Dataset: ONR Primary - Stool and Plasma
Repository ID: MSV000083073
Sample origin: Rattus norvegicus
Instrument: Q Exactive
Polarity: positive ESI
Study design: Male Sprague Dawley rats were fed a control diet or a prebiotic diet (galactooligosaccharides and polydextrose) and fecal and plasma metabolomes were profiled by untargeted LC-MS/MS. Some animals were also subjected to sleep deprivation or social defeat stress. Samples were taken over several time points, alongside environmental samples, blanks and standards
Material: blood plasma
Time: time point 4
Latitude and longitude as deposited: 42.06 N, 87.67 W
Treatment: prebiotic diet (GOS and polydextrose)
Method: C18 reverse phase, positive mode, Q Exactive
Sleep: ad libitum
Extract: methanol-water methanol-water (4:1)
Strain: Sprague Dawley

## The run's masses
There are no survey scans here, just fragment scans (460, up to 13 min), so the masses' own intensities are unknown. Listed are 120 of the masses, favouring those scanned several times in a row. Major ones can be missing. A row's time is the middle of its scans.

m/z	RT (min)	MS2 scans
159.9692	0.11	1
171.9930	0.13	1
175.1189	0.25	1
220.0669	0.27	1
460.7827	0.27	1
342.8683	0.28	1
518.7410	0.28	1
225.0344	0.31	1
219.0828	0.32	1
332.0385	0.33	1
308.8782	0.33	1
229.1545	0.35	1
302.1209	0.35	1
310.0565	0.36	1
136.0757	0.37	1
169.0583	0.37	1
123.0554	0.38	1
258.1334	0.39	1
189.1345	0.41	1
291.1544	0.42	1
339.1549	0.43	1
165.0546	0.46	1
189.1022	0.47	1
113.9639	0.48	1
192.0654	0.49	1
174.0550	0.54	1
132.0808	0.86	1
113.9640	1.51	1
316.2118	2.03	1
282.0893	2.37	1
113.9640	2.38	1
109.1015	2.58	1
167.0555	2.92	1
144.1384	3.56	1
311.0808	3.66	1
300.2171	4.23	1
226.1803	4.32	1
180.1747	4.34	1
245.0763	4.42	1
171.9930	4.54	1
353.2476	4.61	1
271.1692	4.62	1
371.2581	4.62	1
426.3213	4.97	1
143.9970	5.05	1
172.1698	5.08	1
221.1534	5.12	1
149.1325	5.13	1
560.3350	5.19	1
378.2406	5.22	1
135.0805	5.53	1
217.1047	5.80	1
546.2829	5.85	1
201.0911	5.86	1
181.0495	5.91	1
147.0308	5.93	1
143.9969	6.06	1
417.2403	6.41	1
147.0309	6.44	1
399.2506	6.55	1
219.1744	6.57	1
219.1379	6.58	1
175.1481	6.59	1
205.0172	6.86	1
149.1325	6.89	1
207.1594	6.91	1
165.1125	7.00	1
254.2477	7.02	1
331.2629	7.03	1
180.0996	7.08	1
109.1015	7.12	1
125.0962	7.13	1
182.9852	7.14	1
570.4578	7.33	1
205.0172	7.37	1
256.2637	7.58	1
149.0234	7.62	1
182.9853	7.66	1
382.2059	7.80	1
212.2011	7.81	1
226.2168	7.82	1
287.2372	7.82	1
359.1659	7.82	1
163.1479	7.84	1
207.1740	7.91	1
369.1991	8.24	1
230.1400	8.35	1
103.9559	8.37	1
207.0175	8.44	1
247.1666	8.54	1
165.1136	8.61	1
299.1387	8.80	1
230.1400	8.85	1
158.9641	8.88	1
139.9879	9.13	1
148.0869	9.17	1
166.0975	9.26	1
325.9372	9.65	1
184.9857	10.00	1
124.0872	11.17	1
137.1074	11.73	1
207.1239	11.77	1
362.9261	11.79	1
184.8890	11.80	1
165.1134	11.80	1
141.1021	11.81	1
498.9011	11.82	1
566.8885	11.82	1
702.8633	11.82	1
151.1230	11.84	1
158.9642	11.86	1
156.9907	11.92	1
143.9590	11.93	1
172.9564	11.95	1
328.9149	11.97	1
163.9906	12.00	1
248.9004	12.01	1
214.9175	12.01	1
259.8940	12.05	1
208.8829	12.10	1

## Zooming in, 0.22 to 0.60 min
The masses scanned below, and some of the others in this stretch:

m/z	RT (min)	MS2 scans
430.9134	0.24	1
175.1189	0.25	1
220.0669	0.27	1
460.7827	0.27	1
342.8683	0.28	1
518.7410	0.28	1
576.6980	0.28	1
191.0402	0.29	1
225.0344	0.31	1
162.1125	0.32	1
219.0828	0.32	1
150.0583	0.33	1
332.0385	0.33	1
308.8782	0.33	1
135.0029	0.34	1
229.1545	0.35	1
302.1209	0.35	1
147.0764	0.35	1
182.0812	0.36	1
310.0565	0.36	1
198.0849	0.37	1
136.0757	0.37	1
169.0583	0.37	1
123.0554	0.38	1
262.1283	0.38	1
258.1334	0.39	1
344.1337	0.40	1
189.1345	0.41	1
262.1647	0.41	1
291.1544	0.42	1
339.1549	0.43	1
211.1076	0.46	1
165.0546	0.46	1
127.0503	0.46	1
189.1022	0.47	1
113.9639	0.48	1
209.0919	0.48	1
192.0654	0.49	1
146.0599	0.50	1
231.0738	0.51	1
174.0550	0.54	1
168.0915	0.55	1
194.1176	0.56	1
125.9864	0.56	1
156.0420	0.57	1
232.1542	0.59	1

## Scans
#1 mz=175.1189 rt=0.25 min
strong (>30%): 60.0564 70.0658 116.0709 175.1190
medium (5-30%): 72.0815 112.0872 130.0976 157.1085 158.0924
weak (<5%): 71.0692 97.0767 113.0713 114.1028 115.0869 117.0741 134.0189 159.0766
Arginine, C6H14N4O2, [M+H]+, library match (level 2). SMILES N=C(N)NCCCC(N)C(=O)O Isomers are not excluded. Compound class: Carboxylic acids and derivatives.
Peaks: 175.1190 precursor; 158.0924 C6H12N3O2+ loss of NH3; 157.1085 C6H13N4O+ loss of H2O; 130.0976 C5H12N3O+ loss of CH3NO; 116.0709 C5H10NO2+ loss of CH5N3; 115.0869 C5H11N2O+ loss of CH4N2O; 114.1028 C5H12N3+ loss of CH3NO2; 113.0713 C5H9N2O+ loss of CH6N2O; 112.0872 C5H10N3+ loss of CH5NO2; 72.0815 C4H10N+; 70.0658 C4H8N+

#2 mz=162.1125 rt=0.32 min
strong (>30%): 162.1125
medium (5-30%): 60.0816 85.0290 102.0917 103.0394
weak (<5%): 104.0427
Composition C7H16NO3+; not identified further.
Peaks: 162.1125 precursor; 103.0394 C4H7O3+ loss of C3H9N; 102.0917 C5H12NO+ loss of C2H4O2; 85.0290 C4H5O2+; 60.0816 C3H10N+

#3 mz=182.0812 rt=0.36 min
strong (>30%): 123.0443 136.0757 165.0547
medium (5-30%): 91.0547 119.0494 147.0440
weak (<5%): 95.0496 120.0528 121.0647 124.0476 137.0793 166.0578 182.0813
Neutral formula C9H11NO3 ([M+H]+); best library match Tyrosine, SMILES NC(Cc1ccc(O)cc1)C(=O)O. (Carboxylic acids and derivatives).
Peaks: 182.0813 precursor; 165.0547 C9H9O3+ loss of NH3; 147.0440 C9H7O2+ loss of H2O + NH3; 136.0757 C8H10NO+ loss of CH2O2; 123.0443 C7H7O2+ loss of C2H5NO; 121.0647 C8H9O+ loss of CH3NO2; 119.0494 C8H7O+ loss of CH5NO2; 95.0496 C6H7O+ loss of C3H5NO2; 91.0547 C7H7+ loss of C2H5NO3

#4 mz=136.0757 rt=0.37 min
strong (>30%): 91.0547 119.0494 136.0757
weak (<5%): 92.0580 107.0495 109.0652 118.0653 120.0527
Composition C8H10NO+; not identified further. Possibly formed in the source.
Peaks: 136.0757 precursor; 119.0494 C8H7O+ loss of NH3; 91.0547 C7H7+ loss of CH3NO

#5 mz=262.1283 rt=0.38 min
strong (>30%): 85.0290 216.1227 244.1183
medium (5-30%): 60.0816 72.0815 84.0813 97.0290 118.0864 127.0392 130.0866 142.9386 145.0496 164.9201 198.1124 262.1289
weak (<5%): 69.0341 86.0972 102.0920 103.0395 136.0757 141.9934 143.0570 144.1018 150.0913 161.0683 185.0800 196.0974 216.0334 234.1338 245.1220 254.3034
acylcarnitine; CAR 4:1;O2; C11H19NO6; [M+H]+. The places of the oxygens and of any double bond are not determined.
Peaks: 262.1289 precursor; 244.1183 C11H18NO5+ loss of H2O; 198.1124 C10H16NO3+ loss of CH2O2 + H2O; 145.0496 C6H9O4+; 130.0866 C6H12NO2+; 127.0392 C6H7O3+; 118.0864 C5H12NO2+; 102.0920 C5H12NO+; 97.0290 C5H5O2+; 86.0972 C5H12N+; 85.0290 C4H5O2+; 84.0813 C5H10N+; 72.0815 C4H10N+; 60.0816 C3H10N+

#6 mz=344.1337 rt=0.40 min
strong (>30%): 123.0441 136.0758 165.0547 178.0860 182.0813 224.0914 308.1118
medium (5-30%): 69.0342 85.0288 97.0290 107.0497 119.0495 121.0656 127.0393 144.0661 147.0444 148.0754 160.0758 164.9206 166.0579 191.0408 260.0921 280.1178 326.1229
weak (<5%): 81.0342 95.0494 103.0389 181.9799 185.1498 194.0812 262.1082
Ion C15H22NO8+, likely [M+H]+ of C15H21NO8; structure open. Likely class: Carboxylic acids and derivatives.
Peaks: 262.1082 C14H16NO4+; 260.0921 C14H14NO4+; 194.0812 C10H12NO3+; 182.0813 C9H12NO3+; 178.0860 C10H12NO2+; 165.0547 C9H9O3+; 160.0758 C10H10NO+; 148.0754 C9H10NO+; 147.0444 C9H7O2+; 144.0661 C6H10NO3+; 136.0758 C8H10NO+; 127.0393 C6H7O3+; 123.0441 C7H7O2+; 121.0656 C8H9O+; 119.0495 C8H7O+; 107.0497 C7H7O+; 97.0290 C5H5O2+; 95.0494 C6H7O+; 85.0288 C4H5O2+; 69.0342 C4H5O+
Chance of each structure for C15H21NO8 [M+H]+: O=C(O)C(Cc1ccc(O)cc1)NC1OC(CO)C(O)C(O)C1O: 0.10; N-Fructosyl tyrosine, O=C(O)C(Cc1ccc(O)cc1)NCC1(O)OC(CO)C(O)C1O: 0.08; N-(1-deoxy-fructopyranos-1-yl)-tyrosine betaine, O=C(O)C(Cc1ccc(O)cc1)NCC1(O)OCC(O)C(O)C1O: 0.08; O=C(O)C(Cc1ccc(O)cc1)NC1(CO)OC(CO)C(O)C1O: 0.05; O=CC(NC(Cc1ccc(O)cc1)C(=O)O)C(O)C(O)C(O)CO (in silico): 0.03; not listed: 0.66

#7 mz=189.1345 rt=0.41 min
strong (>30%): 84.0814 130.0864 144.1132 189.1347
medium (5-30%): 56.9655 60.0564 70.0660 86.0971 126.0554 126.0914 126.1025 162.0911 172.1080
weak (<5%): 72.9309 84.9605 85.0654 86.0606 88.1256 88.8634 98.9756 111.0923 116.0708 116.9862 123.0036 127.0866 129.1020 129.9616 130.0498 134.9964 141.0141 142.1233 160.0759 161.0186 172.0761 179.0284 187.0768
Composition C7H17N4O2+; not identified further. Likely class: Carboxylic acids and derivatives.
Peaks: 189.1347 precursor; 172.1080 C7H14N3O2+ loss of NH3; 144.1132 C6H14N3O+ loss of CH3NO; 130.0864 C6H12NO2+ loss of CH5N3; 126.1025 C6H12N3+ loss of CH5NO2; 86.0971 C5H12N+; 84.0814 C5H10N+; 70.0660 C4H8N+

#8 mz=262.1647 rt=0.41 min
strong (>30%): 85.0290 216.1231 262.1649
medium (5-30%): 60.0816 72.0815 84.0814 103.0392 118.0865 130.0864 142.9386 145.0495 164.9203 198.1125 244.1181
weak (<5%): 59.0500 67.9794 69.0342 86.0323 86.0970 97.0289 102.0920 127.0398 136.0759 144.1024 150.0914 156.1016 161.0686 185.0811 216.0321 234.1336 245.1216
Lipid: CAR 5:0;O (C12H23NO5, [M+H]+). Only the carbons, unsaturation and extra oxygens of the chain are known.
Peaks: 262.1649 precursor; 216.1231 C10H18NO4+ loss of C2H6O; 198.1125 C10H16NO3+; 185.0811 C9H13O4+; 145.0495 C6H9O4+; 144.1024 C7H14NO2+; 136.0759 C8H10NO+; 130.0864 C6H12NO2+; 127.0398 C6H7O3+; 118.0865 C5H12NO2+; 103.0392 C4H7O3+; 97.0289 C5H5O2+; 85.0290 C4H5O2+; 84.0814 C5H10N+; 72.0815 C4H10N+; 60.0816 C3H10N+; 59.0500 C3H7O+

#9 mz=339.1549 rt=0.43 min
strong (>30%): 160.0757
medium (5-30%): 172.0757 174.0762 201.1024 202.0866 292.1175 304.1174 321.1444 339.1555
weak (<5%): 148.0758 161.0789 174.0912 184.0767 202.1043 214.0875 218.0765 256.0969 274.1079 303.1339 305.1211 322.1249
Ion C16H23N2O6+, likely [M+H]+ of C16H22N2O6; structure open.
Peaks: 339.1555 precursor; 202.0866 C12H12NO2+; 201.1024 C12H13N2O+; 174.0762 C7H12NO4+; 172.0757 C11H10NO+; 160.0757 C10H10NO+
Chance of each structure for C16H22N2O6 [M+H]+: Oc1ccc2[nH]cc(CCNCC3(O)OCC(O)C(O)C3O)c2c1: 0.11; OCC1OC(O)C(NCCc2c[nH]c3ccc(O)cc23)C(O)C1O (in silico): 0.04; OCC1OC(NCCc2c[nH]c3ccc(O)cc23)C(O)C(O)C1O (in silico): 0.04; not listed: 0.81

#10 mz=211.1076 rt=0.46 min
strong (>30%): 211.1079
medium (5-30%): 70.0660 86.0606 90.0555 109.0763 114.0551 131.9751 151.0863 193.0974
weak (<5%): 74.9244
Composition C10H15N2O3+; not identified further. Likely class: Carboxylic acids and derivatives.
Peaks: 211.1079 precursor; 193.0974 C10H13N2O2+ loss of H2O; 151.0863 C8H11N2O+ loss of C2H4O2; 114.0551 C5H8NO2+ loss of C5H7NO; 109.0763 C6H9N2+; 90.0555 C3H8NO2+; 86.0606 C4H8NO+; 70.0660 C4H8N+

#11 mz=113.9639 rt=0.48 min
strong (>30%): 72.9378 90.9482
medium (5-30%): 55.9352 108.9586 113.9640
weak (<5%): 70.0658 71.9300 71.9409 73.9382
Probably not a sample metabolite as such: iron adduct ion, FeC2H4NO+.

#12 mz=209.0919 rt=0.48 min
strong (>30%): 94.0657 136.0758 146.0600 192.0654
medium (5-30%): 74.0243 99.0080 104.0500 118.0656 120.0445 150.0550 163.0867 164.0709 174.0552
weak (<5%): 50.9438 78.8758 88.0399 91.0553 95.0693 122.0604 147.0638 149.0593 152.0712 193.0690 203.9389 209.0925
Putatively Kynurenine (C10H12N2O3, [M+H]+): Nc1ccccc1C(=O)CC(N)C(=O)O. Belongs to Organic oxygen compounds > Organooxygen compounds.
Peaks: 209.0925 precursor; 192.0654 C10H10NO3+ loss of NH3; 174.0552 C10H8NO2+ loss of H2O + NH3; 164.0709 C9H10NO2+ loss of CH3NO; 163.0867 C9H11N2O+ loss of CH2O2; 150.0550 C8H8NO2+ loss of C2H5NO; 146.0600 C9H8NO+ loss of CH5NO2; 136.0758 C8H10NO+ loss of C2H3NO2; 120.0445 C7H6NO+ loss of C3H7NO2; 118.0656 C8H8N+ loss of C2H5NO3; 104.0500 C7H6N+; 99.0080 C4H3O3+; 94.0657 C6H8N+; 88.0399 C3H6NO2+; 74.0243 C2H4NO2+

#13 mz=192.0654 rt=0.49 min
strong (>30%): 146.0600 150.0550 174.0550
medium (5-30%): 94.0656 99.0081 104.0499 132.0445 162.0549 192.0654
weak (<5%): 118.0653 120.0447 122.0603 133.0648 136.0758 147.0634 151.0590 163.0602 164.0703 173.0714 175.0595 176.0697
Elutes with scan 12, and the two masses fit one molecule, C10H12N2O3, as [M+H]+ there and [M+H-NH3]+ here. So this ion is probably C10H10NO3+.
Peaks: 192.0654 precursor; 174.0550 C10H8NO2+ loss of H2O; 164.0703 C9H10NO2+ loss of CO; 162.0549 C9H8NO2+ loss of CH2O; 150.0550 C8H8NO2+ loss of C2H2O; 146.0600 C9H8NO+ loss of CH2O2; 136.0758 C8H10NO+ loss of C2O2; 132.0445 C8H6NO+ loss of C2H4O2; 104.0499 C7H6N+ loss of C3H4O3; 99.0081 C4H3O3+ loss of C6H7N; 94.0656 C6H8N+ loss of C4H2O3

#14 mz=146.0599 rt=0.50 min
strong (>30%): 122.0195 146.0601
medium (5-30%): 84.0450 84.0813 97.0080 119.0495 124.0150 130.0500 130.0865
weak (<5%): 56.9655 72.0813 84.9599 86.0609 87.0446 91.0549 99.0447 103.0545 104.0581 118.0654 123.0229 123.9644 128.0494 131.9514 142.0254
Composition C9H8NO+; not identified further. A better scan would help confirm this.

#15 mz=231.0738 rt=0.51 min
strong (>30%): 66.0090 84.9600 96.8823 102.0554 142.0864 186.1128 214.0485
Elutes with scan 12, and together they fit one molecule, C10H12N2O3, as [M+H]+ there and [M+Na]+ here. The ion is then C10H12N2NaO3+.

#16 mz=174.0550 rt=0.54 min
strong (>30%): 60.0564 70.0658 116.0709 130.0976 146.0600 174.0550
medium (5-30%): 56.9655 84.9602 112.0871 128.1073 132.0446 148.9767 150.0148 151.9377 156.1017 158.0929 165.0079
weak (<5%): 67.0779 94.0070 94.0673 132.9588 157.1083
Best ion formula, uncertain: C10H8NO2+. Possibly formed in the source.

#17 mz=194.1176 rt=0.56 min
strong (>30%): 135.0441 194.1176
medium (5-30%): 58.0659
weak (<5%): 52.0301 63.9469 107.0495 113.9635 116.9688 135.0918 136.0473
[M]+ of C11H16NO2; best candidate, uncertain: (4-carboxyphenyl)methyl-trimethylazanium, C[N+](C)(C)Cc1ccc(C(=O)O)cc1.
Peaks: 194.1176 precursor; 135.0441 C8H7O2+ loss of C3H9N; 58.0659 C3H8N+
Chance of each structure for C11H16NO2 [M]+: (4-carboxyphenyl)methyl-trimethylazanium, C[N+](C)(C)Cc1ccc(C(=O)O)cc1: 0.57; (3-carboxyphenyl)methyl-trimethylazanium, C[N+](C)(C)Cc1cccc(C(=O)O)c1: 0.06; not listed: 0.37

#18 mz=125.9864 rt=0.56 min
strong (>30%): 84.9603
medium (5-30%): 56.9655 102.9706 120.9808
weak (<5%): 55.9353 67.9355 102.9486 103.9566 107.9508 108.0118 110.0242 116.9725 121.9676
Probably not a sample metabolite as such: calcium adduct ion, CaC3H4NO2+.

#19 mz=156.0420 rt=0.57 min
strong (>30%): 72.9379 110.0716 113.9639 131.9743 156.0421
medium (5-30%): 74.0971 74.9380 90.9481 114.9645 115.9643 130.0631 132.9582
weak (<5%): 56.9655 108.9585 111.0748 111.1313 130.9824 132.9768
Unknown.

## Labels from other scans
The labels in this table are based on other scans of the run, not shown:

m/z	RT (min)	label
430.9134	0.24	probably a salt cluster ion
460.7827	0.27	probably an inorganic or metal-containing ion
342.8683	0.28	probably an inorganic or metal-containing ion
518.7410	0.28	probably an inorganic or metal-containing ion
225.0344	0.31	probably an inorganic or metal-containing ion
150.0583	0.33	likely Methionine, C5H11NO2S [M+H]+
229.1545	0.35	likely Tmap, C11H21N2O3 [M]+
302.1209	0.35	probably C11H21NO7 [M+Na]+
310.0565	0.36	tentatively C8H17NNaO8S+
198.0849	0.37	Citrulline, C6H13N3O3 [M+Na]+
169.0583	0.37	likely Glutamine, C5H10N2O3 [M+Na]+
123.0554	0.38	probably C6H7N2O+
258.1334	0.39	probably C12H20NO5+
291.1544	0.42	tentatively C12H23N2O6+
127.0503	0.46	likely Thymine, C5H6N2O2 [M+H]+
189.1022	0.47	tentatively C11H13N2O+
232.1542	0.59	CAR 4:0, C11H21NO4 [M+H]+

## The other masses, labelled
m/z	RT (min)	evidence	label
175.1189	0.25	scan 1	putatively Arginine, C6H14N4O2 [M+H]+
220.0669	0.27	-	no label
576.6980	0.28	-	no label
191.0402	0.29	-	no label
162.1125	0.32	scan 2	C7H16NO3+
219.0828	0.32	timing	probably [M+2Na-H]+ of the molecule that gives 175.1189 (putatively Arginine)
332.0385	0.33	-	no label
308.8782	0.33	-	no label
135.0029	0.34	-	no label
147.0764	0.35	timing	probably [M+H]+ of the molecule that gives 169.0583 (likely Glutamine)
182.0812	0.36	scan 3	putatively Tyrosine, C9H11NO3 [M+H]+
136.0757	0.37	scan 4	C8H10NO+
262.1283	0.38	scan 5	CAR 4:1;O2, C11H19NO6 [M+H]+
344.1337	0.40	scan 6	probably C15H21NO8 [M+H]+
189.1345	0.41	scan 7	C7H17N4O2+
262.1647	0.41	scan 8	CAR 5:0;O, C12H23NO5 [M+H]+
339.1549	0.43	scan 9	probably C16H22N2O6 [M+H]+
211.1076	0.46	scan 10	C10H15N2O3+
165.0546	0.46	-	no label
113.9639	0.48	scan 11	probably an iron adduct ion
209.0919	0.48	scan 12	putatively Kynurenine, C10H12N2O3 [M+H]+
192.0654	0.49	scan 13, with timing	probably [M+H-NH3]+ of the molecule that gives 209.0919 (putatively Kynurenine)
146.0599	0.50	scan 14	probably C9H8NO+
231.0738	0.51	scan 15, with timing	probably [M+Na]+ of the molecule that gives 209.0919 (putatively Kynurenine)
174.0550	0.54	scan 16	tentatively C10H8NO2+
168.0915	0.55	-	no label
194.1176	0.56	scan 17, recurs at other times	tentatively (4-carboxyphenyl)methyl-trimethylazanium, C11H16NO2 [M]+, usually a lab contaminant (perhaps background, or a peak's tail)
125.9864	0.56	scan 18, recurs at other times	probably a calcium adduct ion (perhaps background, or a peak's tail)
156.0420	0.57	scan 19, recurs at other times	no label (perhaps background, or a peak's tail)

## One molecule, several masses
- At 0.25 min, 2 masses probably come from one molecule, putatively Arginine (C6H14N4O2): 175.1189 [M+H]+ and 219.0828 [M+2Na-H]+.
- At 0.37 min, 2 masses probably come from one molecule, likely Glutamine (C5H10N2O3): 169.0583 [M+Na]+ and 147.0764 [M+H]+.
- At 0.48 min, 3 masses probably come from one molecule, putatively Kynurenine (C10H12N2O3): 209.0919 [M+H]+, 231.0738 [M+Na]+ and 192.0654 [M+H-NH3]+.